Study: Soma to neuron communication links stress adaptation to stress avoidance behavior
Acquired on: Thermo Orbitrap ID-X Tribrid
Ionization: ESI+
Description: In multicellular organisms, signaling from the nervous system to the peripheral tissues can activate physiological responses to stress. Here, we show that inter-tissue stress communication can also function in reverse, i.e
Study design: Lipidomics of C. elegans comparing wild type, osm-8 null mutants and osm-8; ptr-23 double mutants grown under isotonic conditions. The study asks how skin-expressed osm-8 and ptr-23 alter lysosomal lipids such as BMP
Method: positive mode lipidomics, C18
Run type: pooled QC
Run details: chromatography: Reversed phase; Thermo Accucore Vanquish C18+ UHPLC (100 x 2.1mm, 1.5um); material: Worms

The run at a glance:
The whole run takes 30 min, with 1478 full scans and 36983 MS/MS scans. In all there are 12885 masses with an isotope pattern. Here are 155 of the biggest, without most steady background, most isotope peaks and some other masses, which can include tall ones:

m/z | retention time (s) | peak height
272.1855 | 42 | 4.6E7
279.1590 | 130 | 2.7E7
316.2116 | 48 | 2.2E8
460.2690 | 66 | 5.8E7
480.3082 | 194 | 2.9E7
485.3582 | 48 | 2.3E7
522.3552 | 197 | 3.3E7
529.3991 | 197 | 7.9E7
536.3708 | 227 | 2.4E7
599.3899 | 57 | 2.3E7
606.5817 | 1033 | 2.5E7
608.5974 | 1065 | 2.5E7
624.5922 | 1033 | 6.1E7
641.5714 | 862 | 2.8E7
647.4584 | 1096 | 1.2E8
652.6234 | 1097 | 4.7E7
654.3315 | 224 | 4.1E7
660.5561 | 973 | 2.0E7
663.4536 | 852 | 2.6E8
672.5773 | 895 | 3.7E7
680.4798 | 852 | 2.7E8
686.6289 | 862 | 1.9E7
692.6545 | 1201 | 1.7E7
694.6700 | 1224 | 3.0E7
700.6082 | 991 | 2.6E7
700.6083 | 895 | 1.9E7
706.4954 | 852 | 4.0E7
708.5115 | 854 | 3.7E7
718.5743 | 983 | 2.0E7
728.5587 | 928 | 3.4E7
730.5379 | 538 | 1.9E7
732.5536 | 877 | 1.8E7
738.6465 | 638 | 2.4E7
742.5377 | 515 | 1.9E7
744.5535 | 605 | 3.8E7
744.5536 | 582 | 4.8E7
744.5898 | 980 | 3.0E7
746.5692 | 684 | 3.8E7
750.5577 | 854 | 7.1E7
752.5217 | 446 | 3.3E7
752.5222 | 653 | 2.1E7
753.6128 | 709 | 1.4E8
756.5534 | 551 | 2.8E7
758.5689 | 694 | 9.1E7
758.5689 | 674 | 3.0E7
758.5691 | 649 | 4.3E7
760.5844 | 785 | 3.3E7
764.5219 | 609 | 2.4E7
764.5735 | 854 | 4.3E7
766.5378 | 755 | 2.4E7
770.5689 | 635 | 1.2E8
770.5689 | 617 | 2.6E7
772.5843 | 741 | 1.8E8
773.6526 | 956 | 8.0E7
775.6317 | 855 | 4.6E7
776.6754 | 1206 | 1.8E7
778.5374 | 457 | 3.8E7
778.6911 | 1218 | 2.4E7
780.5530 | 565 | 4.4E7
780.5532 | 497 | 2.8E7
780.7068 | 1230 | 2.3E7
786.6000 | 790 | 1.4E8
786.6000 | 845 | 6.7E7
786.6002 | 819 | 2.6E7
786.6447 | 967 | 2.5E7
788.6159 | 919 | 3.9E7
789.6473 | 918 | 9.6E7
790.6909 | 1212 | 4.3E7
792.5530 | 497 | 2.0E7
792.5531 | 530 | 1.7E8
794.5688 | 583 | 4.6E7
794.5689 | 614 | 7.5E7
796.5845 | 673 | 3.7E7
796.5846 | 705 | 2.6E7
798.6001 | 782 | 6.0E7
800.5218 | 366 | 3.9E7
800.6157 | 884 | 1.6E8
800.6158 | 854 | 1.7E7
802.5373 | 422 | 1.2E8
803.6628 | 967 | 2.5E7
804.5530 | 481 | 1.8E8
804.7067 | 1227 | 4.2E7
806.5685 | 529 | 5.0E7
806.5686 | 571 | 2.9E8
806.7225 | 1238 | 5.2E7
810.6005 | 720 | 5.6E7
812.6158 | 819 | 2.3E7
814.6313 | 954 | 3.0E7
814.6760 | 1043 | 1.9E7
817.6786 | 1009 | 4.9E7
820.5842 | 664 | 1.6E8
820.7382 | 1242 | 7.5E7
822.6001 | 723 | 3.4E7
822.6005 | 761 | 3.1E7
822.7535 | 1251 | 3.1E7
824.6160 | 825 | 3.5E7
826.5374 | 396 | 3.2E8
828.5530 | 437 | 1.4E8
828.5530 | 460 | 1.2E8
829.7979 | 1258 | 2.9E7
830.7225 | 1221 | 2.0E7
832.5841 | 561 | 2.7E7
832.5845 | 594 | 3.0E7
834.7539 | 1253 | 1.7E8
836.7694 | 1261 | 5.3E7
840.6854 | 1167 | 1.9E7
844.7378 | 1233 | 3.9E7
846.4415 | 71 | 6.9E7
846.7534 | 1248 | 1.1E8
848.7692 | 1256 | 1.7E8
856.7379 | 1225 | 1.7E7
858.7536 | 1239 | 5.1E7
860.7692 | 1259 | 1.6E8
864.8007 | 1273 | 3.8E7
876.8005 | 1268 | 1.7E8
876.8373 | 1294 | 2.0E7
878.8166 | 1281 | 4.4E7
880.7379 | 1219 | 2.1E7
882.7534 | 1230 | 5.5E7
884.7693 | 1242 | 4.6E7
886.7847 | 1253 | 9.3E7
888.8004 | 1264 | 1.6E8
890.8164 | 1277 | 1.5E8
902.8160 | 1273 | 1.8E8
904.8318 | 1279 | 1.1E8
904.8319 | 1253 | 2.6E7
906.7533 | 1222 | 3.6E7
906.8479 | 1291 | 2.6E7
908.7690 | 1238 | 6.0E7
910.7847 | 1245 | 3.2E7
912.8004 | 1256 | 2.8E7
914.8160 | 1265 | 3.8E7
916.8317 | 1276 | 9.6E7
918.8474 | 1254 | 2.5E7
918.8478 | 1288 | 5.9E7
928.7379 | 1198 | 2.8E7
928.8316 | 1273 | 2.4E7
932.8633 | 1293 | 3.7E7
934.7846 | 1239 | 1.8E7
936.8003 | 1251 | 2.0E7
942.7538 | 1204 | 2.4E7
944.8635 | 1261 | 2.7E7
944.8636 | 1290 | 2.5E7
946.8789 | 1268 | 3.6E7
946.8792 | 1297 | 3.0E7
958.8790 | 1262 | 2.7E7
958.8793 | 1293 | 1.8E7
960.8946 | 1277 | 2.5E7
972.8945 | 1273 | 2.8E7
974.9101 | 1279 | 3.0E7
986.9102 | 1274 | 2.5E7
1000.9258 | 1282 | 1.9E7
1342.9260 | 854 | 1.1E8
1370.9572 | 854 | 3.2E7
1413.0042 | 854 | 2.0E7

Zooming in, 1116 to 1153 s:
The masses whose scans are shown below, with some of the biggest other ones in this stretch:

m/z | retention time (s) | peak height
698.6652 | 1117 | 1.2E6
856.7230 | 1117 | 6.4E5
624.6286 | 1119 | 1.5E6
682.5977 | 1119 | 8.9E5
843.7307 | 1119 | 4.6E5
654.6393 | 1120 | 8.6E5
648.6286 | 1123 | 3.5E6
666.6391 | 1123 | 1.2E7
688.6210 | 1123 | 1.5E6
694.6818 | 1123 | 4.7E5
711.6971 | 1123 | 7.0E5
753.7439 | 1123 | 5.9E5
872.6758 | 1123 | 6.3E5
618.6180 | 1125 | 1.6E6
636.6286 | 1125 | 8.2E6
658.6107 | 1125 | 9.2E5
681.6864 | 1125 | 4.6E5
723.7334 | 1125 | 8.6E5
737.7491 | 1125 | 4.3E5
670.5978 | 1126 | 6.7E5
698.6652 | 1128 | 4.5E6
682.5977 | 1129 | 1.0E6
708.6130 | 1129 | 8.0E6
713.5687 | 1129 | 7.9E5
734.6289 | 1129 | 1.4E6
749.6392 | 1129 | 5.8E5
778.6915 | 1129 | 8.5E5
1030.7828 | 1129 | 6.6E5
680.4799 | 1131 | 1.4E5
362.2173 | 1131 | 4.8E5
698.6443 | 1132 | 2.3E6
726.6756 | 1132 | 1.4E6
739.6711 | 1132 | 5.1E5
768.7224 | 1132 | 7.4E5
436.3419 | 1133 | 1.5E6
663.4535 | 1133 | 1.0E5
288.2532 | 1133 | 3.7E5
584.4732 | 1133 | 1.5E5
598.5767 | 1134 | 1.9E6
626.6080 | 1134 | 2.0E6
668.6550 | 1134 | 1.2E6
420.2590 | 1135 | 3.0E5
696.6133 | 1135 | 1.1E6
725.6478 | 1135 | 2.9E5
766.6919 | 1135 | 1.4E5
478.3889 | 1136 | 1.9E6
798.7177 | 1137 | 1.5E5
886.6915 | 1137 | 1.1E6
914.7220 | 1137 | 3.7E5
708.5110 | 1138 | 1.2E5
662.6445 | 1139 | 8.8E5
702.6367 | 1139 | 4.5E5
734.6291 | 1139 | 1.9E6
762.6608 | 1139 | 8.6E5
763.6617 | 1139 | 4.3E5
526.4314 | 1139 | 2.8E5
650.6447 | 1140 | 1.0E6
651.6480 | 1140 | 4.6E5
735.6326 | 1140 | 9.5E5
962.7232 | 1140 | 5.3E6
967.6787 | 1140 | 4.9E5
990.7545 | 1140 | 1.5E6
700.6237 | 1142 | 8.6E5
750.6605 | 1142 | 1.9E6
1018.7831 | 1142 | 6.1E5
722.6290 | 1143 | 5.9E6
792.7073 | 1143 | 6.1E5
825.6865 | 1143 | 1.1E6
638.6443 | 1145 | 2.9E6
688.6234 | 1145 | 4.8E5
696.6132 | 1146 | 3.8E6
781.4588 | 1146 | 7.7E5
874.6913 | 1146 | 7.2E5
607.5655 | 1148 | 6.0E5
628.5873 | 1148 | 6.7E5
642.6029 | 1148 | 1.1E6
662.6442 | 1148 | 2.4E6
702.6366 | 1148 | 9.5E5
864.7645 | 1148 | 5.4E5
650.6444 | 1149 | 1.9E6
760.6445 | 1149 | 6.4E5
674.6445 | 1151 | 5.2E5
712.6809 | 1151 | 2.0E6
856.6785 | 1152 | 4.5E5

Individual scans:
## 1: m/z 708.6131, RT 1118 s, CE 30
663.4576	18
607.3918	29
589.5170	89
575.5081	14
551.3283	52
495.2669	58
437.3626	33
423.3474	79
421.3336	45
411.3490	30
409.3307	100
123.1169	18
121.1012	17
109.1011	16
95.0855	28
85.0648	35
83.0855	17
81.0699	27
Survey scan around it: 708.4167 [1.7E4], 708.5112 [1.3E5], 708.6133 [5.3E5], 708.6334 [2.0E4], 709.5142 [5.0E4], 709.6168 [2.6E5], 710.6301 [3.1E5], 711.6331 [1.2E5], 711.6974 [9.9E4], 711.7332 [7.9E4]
Tentative composition C43H82NO6+.
Assigned peaks: 589.5170 C38H69O4+; 437.3626 C27H49O4+; 409.3307 C25H45O4+; 123.1169 C9H15+; 121.1012 C9H13+; 109.1011 C8H13+; 95.0855 C7H11+; 85.0648 C5H9O+; 83.0855 C6H11+; 81.0699 C6H9+

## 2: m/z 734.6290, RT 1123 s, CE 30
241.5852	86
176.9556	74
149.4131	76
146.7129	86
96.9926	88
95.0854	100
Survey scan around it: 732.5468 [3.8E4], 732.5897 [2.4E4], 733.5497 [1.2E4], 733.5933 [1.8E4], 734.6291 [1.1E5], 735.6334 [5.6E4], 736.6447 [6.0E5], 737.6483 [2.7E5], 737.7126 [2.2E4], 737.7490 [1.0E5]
The ion is C45H84NO6+. A better scan would help confirm this. Some main peaks are unassigned, so the spectrum may be mixed.

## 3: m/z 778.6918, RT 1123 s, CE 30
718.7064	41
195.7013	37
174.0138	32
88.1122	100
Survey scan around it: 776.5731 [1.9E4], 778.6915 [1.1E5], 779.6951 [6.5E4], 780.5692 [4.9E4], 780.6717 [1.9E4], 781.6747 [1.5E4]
Tentative composition C48H92NO6+.

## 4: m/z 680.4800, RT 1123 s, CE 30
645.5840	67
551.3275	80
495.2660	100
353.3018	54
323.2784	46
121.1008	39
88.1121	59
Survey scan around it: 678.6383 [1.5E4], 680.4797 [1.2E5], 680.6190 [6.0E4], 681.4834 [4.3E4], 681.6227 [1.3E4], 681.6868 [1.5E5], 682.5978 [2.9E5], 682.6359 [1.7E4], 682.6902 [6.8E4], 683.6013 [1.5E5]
The ion is C42H67NO4P+. This ion alone may not settle the call.
Assigned peaks: 551.3275 C34H48O4P+; 495.2660 C30H40O4P+; 121.1008 C9H13+

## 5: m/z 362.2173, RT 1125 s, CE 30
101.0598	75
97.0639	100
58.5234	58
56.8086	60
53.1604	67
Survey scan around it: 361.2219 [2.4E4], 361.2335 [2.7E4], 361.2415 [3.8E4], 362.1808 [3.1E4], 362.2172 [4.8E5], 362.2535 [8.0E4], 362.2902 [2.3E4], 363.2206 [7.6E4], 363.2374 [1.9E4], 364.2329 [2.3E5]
Tentative composition C17H32NO7+. A better scan would help confirm this. Some main peaks are unassigned, so the spectrum may be mixed.

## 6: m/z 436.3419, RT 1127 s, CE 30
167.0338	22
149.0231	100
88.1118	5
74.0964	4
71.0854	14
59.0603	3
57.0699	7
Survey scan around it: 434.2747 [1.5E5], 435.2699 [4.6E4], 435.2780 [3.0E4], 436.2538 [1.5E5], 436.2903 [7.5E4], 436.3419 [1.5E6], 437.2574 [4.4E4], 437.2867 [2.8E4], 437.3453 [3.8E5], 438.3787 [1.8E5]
Ion C26H46NO4+, likely [M+NH4]+ of C26H42O4; structure open.
Assigned peaks: 167.0338 C8H7O4+; 149.0231 C8H5O3+; 71.0854 C5H11+; 57.0699 C4H9+

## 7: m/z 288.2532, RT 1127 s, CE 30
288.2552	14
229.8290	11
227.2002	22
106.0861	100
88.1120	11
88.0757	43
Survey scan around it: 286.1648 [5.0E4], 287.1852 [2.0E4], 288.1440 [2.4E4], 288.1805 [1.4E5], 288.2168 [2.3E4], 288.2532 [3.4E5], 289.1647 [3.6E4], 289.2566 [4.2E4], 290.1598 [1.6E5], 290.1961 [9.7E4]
Lauryl diethanolamide, CCCCCCCCCCCC(=O)N(CCO)CCO or a close isomer (C16H33NO3, [M+H]+).
Assigned peaks: 288.2552 C16H34NO3+ (precursor); 227.2002 C14H27O2+; 106.0861 C4H12NO2+; 88.1120 C5H14N+; 88.0757 C4H10NO+
Chance of each structure for C16H33NO3 [M+H]+: Lauryl diethanolamide, CCCCCCCCCCCC(=O)N(CCO)CCO: 16%; none of these: 84%

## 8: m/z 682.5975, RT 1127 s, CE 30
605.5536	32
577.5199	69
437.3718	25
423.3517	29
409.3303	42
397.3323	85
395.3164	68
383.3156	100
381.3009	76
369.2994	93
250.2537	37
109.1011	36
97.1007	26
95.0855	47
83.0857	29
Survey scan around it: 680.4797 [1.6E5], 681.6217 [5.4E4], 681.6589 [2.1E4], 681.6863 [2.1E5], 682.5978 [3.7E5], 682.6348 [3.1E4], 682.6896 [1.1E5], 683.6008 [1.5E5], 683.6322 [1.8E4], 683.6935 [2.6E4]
The ion is C41H80NO6+. Class: Glycerolipids.
Assigned peaks: 577.5199 C40H67NO+•; 409.3303 C25H45O4+; 383.3156 C23H43O4+; 369.2994 C22H41O4+; 109.1011 C8H13+; 97.1007 C7H13+; 95.0855 C7H11+; 83.0857 C6H11+

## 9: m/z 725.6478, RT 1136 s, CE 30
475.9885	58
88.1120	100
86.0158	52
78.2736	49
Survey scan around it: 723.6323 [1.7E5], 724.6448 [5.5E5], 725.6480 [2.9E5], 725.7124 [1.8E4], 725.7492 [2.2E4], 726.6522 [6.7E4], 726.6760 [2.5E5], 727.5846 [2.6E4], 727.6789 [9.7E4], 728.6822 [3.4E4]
Tentative composition C44H86NO6+. What was isolated is the M+1 isotope of that ion.

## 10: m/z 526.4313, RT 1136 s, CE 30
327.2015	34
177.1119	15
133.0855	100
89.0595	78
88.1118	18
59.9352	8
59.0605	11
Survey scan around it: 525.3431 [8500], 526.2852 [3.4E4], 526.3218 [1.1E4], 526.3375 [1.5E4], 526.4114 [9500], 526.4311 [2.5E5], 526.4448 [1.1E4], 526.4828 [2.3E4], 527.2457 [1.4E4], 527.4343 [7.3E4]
Ion C27H60NO8+, likely [M+NH4]+ of C27H56O8; structure open.
Assigned peaks: 327.2015 C14H31O8+
Chance of each structure for C27H56O8 [M+NH4]+: CCCCCCCCCCCCCOCCOCCOCCOCCOCCOCCOCCO: 19%; CCCCCCCCCCCC(C)OCCOCCOCCOCCOCCOCCOCCO (in silico): 10%; none of these: 71%

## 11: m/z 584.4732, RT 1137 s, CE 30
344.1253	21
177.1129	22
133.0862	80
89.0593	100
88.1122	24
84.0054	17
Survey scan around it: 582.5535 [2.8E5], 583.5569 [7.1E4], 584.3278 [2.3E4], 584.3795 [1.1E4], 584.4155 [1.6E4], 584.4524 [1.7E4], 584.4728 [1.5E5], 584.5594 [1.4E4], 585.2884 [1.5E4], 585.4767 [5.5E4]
The ion is C30H66NO9+.
Assigned peaks: 133.0862 C6H13O3+; 89.0593 C4H9O2+

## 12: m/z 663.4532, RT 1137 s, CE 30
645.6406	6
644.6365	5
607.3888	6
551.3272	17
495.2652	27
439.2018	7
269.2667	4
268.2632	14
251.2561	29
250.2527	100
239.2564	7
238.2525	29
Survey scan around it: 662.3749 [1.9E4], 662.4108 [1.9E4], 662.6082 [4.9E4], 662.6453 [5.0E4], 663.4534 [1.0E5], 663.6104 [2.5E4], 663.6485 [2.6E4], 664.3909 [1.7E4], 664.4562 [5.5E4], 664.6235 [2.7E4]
Tentative composition C42H64O4P+. Some main peaks are unassigned, so the spectrum may be mixed.

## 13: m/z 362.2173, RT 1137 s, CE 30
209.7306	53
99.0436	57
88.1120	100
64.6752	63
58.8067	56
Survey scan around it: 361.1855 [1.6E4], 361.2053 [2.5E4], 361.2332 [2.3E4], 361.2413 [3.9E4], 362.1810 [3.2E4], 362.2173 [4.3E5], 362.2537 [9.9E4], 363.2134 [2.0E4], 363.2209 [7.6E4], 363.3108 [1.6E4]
Tentative composition C17H32NO7+. A better scan would help confirm this. Some main peaks are unassigned, so the spectrum may be mixed.

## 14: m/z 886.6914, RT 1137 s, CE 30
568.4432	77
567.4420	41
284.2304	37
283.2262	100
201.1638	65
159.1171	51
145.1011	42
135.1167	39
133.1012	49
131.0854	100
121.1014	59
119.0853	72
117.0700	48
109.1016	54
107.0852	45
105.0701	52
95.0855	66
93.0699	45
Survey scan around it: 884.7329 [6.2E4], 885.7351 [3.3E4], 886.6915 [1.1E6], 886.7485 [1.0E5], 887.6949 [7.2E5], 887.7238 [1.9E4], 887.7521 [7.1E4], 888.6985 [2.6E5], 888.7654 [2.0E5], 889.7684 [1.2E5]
Tentative composition C57H92NO6+.
Assigned peaks: 567.4420 C40H57NO+•; 283.2262 C17H31O3+; 201.1638 C15H21+; 159.1171 C12H15+; 145.1011 C11H13+; 135.1167 C10H15+; 133.1012 C10H13+; 131.0854 C10H11+; 121.1014 C9H13+; 119.0853 C9H11+; 117.0700 C9H9+; 109.1016 C8H13+; 107.0852 C8H11+; 105.0701 C8H9+; 95.0855 C7H11+; 93.0699 C7H9+

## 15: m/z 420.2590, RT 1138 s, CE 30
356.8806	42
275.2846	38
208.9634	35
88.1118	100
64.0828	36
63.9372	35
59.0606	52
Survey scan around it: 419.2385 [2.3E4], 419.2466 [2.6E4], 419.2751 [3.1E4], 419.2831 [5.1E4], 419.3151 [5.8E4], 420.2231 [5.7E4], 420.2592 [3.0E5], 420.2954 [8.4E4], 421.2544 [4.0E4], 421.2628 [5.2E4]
Tentative composition C20H38NO8+. A better scan would help confirm this. Some main peaks are unassigned, so the spectrum may be mixed.

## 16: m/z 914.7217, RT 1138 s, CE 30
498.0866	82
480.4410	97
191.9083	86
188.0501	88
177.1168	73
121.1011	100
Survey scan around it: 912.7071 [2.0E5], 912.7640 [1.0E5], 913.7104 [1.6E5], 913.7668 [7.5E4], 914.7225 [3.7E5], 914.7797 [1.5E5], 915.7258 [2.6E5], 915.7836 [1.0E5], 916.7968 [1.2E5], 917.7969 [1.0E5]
Tentative composition C59H96NO6+. A better scan would help confirm this.

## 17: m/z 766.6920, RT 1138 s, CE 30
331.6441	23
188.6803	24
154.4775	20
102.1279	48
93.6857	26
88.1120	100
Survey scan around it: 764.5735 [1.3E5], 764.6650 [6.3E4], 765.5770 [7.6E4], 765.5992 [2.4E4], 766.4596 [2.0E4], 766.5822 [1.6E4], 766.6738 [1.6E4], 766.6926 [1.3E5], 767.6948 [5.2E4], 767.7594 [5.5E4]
Tentative composition C47H92NO6+.

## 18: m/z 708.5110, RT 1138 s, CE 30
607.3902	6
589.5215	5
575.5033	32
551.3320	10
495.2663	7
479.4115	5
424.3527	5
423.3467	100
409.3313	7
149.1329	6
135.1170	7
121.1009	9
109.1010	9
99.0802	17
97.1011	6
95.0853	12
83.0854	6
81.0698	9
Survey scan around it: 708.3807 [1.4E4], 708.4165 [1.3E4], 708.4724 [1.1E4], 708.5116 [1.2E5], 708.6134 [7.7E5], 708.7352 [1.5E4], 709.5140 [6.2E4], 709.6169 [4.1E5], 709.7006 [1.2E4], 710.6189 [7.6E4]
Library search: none. Formula candidates: C44H71NO4P+ 0.19. Low-mass fragments fit 135.1170 C10H15+, 121.1009 C9H13+, 109.1010 C8H13+, 99.0802 C6H11O+, 97.1011 C7H13+, 95.0853 C7H11+, 83.0854 C6H11+, 81.0698 C6H9+. The spectrum may be mixed.

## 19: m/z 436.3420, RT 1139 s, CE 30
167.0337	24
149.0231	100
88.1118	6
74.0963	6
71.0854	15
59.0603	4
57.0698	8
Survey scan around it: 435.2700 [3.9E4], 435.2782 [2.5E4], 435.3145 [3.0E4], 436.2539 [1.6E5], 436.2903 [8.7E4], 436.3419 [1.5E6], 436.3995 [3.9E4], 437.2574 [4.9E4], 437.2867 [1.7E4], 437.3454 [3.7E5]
Ion C26H46NO4+, likely [M+NH4]+ of C26H42O4; structure open. Class: Benzene and substituted derivatives.
Assigned peaks: 167.0337 C8H7O4+; 149.0231 C8H5O3+; 71.0854 C5H11+; 57.0698 C4H9+

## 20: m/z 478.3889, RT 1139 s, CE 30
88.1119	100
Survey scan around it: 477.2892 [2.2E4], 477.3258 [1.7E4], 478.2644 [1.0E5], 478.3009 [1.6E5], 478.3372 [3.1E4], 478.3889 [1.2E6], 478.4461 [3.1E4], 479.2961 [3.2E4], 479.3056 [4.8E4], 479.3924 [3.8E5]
The ion is C29H52NO4+. A better scan would help confirm this.
Assigned peaks: 88.1119 C5H14N+

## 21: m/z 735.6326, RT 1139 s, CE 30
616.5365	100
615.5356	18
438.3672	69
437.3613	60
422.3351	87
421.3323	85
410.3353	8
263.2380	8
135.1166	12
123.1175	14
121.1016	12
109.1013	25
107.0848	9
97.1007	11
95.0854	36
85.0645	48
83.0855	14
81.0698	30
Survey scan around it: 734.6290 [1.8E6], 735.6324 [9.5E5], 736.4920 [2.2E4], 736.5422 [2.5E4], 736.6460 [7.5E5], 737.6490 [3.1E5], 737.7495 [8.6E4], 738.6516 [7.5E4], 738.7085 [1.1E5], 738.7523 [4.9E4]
The ion is C45H84NO6+. What was isolated is the M+1 isotope of that ion.

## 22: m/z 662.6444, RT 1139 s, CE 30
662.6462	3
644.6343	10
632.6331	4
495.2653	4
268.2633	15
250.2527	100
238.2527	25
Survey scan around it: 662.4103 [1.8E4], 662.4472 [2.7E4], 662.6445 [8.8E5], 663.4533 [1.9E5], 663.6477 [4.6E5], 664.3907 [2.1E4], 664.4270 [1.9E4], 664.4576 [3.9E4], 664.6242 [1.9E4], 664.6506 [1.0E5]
The ion is C43H84NO3+.
Assigned peaks: 662.6462 C43H84NO3+ (precursor); 644.6343 C43H82NO2+; 268.2633 C17H34NO+; 250.2527 C17H32N+; 238.2527 C16H32N+

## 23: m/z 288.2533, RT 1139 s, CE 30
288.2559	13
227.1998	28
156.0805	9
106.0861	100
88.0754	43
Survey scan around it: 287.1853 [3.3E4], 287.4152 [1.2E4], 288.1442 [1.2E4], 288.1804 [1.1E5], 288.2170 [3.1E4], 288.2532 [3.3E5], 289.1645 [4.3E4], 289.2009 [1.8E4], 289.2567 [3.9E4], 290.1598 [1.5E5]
Lauryl diethanolamide, CCCCCCCCCCCC(=O)N(CCO)CCO or a close isomer (C16H33NO3, [M+H]+).
Assigned peaks: 288.2559 C16H34NO3+ (precursor); 227.1998 C14H27O2+; 106.0861 C4H12NO2+; 88.0754 C4H10NO+
Chance of each structure for C16H33NO3 [M+H]+: Lauryl diethanolamide, CCCCCCCCCCCC(=O)N(CCO)CCO: 16%; none of these: 84%

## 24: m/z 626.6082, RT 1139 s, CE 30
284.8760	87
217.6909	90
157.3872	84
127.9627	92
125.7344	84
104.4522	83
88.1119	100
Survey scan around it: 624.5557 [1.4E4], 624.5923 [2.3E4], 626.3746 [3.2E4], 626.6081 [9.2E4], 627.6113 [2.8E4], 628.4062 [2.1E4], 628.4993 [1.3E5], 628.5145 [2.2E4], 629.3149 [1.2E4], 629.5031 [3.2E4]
Tentative composition C39H80NO4+. Some main peaks are unassigned, so the spectrum may be mixed.

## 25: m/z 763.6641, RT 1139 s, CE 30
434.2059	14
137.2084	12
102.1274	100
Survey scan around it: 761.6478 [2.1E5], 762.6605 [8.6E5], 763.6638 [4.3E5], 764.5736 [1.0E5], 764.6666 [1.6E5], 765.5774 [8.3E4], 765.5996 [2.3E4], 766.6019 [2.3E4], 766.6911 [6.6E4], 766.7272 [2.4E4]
Tentative composition C47H88NO6+. What was isolated is the M+1 isotope of that ion.

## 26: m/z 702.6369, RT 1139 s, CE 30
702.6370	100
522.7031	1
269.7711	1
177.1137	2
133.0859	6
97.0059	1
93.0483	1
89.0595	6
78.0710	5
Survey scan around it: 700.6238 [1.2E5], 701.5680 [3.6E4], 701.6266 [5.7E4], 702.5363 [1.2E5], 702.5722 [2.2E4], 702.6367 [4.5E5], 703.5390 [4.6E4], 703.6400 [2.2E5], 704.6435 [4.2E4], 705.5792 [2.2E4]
Likely the lipid Cer 43:1;O3 (C43H85NO4, [M+Na]+). This ion alone may not settle the call.

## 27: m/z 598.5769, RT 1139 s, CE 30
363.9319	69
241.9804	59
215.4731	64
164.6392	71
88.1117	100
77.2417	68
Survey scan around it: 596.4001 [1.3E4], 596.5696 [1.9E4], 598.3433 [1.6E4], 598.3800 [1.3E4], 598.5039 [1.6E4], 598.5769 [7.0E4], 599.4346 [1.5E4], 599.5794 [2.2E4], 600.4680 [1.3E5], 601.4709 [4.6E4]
Tentative composition C37H76NO4+. Some main peaks are unassigned, so the spectrum may be mixed.

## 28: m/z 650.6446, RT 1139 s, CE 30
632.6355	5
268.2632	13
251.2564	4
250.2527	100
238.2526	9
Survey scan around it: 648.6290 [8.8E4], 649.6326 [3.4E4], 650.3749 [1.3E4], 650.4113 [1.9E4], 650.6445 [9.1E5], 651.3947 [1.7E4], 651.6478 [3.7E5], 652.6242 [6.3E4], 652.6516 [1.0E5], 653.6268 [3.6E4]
The ion is C42H84NO3+.
Assigned peaks: 268.2632 C17H34NO+; 250.2527 C17H32N+; 238.2526 C16H32N+

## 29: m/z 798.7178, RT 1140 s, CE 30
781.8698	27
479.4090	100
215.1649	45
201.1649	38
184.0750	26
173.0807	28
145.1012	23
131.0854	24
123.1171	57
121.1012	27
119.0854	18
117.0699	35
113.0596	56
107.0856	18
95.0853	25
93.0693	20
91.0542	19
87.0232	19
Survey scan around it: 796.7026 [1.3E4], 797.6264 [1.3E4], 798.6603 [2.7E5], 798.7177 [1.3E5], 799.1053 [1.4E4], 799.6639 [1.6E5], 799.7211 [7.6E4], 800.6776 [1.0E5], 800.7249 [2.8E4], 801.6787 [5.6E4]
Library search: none. Formula: undetermined. Low-mass fragments fit 173.0807 C8H13O4+, 145.1012 C11H13+, 131.0854 C10H11+, 121.1012 C9H13+, 119.0854 C9H11+, 117.0699 C9H9+, 113.0596 C6H9O2+, 107.0856 C8H11+, 95.0853 C7H11+, 93.0693 C7H9+, 91.0542 C7H7+. Possible markers: 91.0542 (benzyl or tropylium). The spectrum may be mixed.

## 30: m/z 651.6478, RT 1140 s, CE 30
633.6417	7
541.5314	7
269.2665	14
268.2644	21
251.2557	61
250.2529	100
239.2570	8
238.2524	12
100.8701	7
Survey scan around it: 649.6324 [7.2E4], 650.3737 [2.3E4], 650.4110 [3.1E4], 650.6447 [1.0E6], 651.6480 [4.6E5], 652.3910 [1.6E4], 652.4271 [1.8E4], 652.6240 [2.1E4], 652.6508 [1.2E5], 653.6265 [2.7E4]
[M+H]+ of Cer 42:1;O2, C42H83NO3. What was isolated is the M+1 isotope of that ion.

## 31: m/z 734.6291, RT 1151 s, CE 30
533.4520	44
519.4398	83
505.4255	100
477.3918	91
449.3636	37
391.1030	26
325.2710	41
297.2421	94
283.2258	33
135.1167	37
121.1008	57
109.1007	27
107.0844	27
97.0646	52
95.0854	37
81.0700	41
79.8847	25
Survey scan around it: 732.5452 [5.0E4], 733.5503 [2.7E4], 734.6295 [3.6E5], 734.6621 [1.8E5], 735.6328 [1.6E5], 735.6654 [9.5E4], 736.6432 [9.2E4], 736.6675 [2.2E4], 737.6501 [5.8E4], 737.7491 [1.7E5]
Lipid: TG 42:3 (C45H80O6, [M+NH4]+).
Assigned peaks: 519.4398 C33H59O4+; 505.4255 C32H57O4+; 477.3918 C30H53O4+; 297.2421 C18H33O3+; 283.2258 C17H31O3+; 135.1167 C10H15+; 121.1008 C9H13+; 109.1007 C8H13+; 107.0844 C8H11+; 97.0646 C6H9O+; 95.0854 C7H11+; 81.0700 C6H9+

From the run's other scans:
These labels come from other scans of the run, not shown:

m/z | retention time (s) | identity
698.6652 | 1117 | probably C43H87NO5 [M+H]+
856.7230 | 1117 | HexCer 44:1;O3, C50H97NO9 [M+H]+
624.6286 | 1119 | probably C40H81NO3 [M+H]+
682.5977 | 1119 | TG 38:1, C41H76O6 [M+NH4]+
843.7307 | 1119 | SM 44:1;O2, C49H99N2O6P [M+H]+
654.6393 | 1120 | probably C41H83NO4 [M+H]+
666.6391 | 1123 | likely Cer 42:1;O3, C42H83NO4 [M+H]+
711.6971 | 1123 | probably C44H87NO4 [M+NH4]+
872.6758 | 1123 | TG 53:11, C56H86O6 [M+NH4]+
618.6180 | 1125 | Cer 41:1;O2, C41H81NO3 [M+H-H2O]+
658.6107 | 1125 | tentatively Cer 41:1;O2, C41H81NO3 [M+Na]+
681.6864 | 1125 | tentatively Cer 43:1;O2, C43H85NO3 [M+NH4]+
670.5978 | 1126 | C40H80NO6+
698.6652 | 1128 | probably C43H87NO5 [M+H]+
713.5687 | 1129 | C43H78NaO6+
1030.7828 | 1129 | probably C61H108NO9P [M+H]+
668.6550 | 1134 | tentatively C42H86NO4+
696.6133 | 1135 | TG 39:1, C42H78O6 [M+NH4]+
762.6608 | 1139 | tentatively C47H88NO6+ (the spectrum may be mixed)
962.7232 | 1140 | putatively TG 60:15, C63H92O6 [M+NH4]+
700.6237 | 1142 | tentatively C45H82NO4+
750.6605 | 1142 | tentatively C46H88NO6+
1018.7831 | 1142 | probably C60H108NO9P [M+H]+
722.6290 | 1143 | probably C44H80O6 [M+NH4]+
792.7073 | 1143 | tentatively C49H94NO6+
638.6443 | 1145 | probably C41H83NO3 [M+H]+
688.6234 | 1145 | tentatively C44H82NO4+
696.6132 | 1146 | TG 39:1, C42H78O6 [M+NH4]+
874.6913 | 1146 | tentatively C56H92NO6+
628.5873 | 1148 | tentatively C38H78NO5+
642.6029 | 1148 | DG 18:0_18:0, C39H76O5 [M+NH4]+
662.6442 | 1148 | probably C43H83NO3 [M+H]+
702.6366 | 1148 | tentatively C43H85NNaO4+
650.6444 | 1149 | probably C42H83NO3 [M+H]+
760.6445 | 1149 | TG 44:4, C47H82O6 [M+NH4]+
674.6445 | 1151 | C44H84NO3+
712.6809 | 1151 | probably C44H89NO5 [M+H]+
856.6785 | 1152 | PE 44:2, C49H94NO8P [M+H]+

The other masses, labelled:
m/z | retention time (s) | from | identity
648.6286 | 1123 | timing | probably [M+H-H2O]+ of the molecule that gives 666.6391 (likely Cer 42:1;O3)
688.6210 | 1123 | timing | probably [M+Na]+ of the molecule that gives 666.6391 (likely Cer 42:1;O3)
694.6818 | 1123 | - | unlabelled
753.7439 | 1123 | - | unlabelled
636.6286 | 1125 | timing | probably [M+H]+ of the molecule that gives 658.6107 (tentatively Cer 41:1;O2)
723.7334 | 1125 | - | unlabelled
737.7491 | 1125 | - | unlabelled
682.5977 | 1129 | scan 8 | C41H80NO6+
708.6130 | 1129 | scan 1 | tentatively C43H82NO6+
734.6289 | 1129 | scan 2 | probably C45H84NO6+ (the spectrum may be mixed)
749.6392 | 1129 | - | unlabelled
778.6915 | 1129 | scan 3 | tentatively C48H92NO6+
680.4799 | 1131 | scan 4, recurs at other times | probably C42H67NO4P+ (perhaps background, or a peak's tail)
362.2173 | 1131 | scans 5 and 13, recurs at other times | tentatively C17H32NO7+ (the spectrum may be mixed) (perhaps background, or a peak's tail)
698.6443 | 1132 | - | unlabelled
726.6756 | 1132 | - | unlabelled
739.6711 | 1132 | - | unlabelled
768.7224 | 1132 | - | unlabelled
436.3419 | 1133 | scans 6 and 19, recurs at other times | probably C26H42O4 [M+NH4]+ (perhaps background, or a peak's tail)
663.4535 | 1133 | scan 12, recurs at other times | tentatively C42H64O4P+ (the spectrum may be mixed) (perhaps background, or a peak's tail)
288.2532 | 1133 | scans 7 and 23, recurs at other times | Lauryl diethanolamide or an isomer, C16H33NO3 [M+H]+, usually a lab contaminant (perhaps background, or a peak's tail)
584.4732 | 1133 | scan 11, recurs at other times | C30H66NO9+ (perhaps background, or a peak's tail)
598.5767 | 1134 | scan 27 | tentatively C37H76NO4+ (the spectrum may be mixed)
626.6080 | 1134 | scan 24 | tentatively C39H80NO4+ (the spectrum may be mixed)
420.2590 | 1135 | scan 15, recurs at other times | tentatively C20H38NO8+ (the spectrum may be mixed) (perhaps background, or a peak's tail)
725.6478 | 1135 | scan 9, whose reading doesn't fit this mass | unlabelled
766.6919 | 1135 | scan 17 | tentatively C47H92NO6+
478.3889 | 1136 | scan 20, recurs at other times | probably C29H52NO4+ (perhaps background, or a peak's tail)
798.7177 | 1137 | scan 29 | unlabelled
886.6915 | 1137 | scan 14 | tentatively C57H92NO6+
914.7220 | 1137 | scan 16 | tentatively C59H96NO6+
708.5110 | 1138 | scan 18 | unlabelled
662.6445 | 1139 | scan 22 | C43H84NO3+
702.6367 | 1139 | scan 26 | likely Cer 43:1;O3, C43H85NO4 [M+Na]+
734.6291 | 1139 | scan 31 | TG 42:3, C45H80O6 [M+NH4]+
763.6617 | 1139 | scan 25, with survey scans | probably an isotope peak of 762.6608
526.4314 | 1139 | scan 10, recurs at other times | probably C27H56O8 [M+NH4]+ (perhaps background, or a peak's tail)
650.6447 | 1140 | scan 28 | C42H84NO3+
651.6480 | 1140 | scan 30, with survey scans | probably an isotope peak of 650.6447
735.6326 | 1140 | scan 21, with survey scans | probably an isotope peak of 734.6291
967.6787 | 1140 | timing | probably [M+Na]+ of the molecule that gives 962.7232 (putatively TG 60:15)
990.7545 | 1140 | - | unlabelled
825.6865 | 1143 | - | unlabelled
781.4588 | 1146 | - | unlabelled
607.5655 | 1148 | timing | probably [M+H-H2O]+ of the molecule that gives 642.6029 (DG 18:0_18:0)
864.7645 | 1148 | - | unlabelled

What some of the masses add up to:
- At 1123 s, 3 masses probably come from one molecule, likely Cer 42:1;O3 (C42H83NO4): 666.6391 [M+H]+, 688.6210 [M+Na]+ and 648.6286 [M+H-H2O]+.
- At 1125 s, 2 masses probably come from one molecule, tentatively Cer 41:1;O2 (C41H81NO3): 658.6107 [M+Na]+ and 636.6286 [M+H]+.
- At 1140 s, 2 masses probably come from one molecule, putatively TG 60:15 (C63H92O6): 962.7232 [M+NH4]+ and 967.6787 [M+Na]+.
- At 1148 s, 2 masses probably come from one molecule, DG 18:0_18:0 (C39H76O5): 642.6029 [M+NH4]+ and 607.5655 [M+H-H2O]+.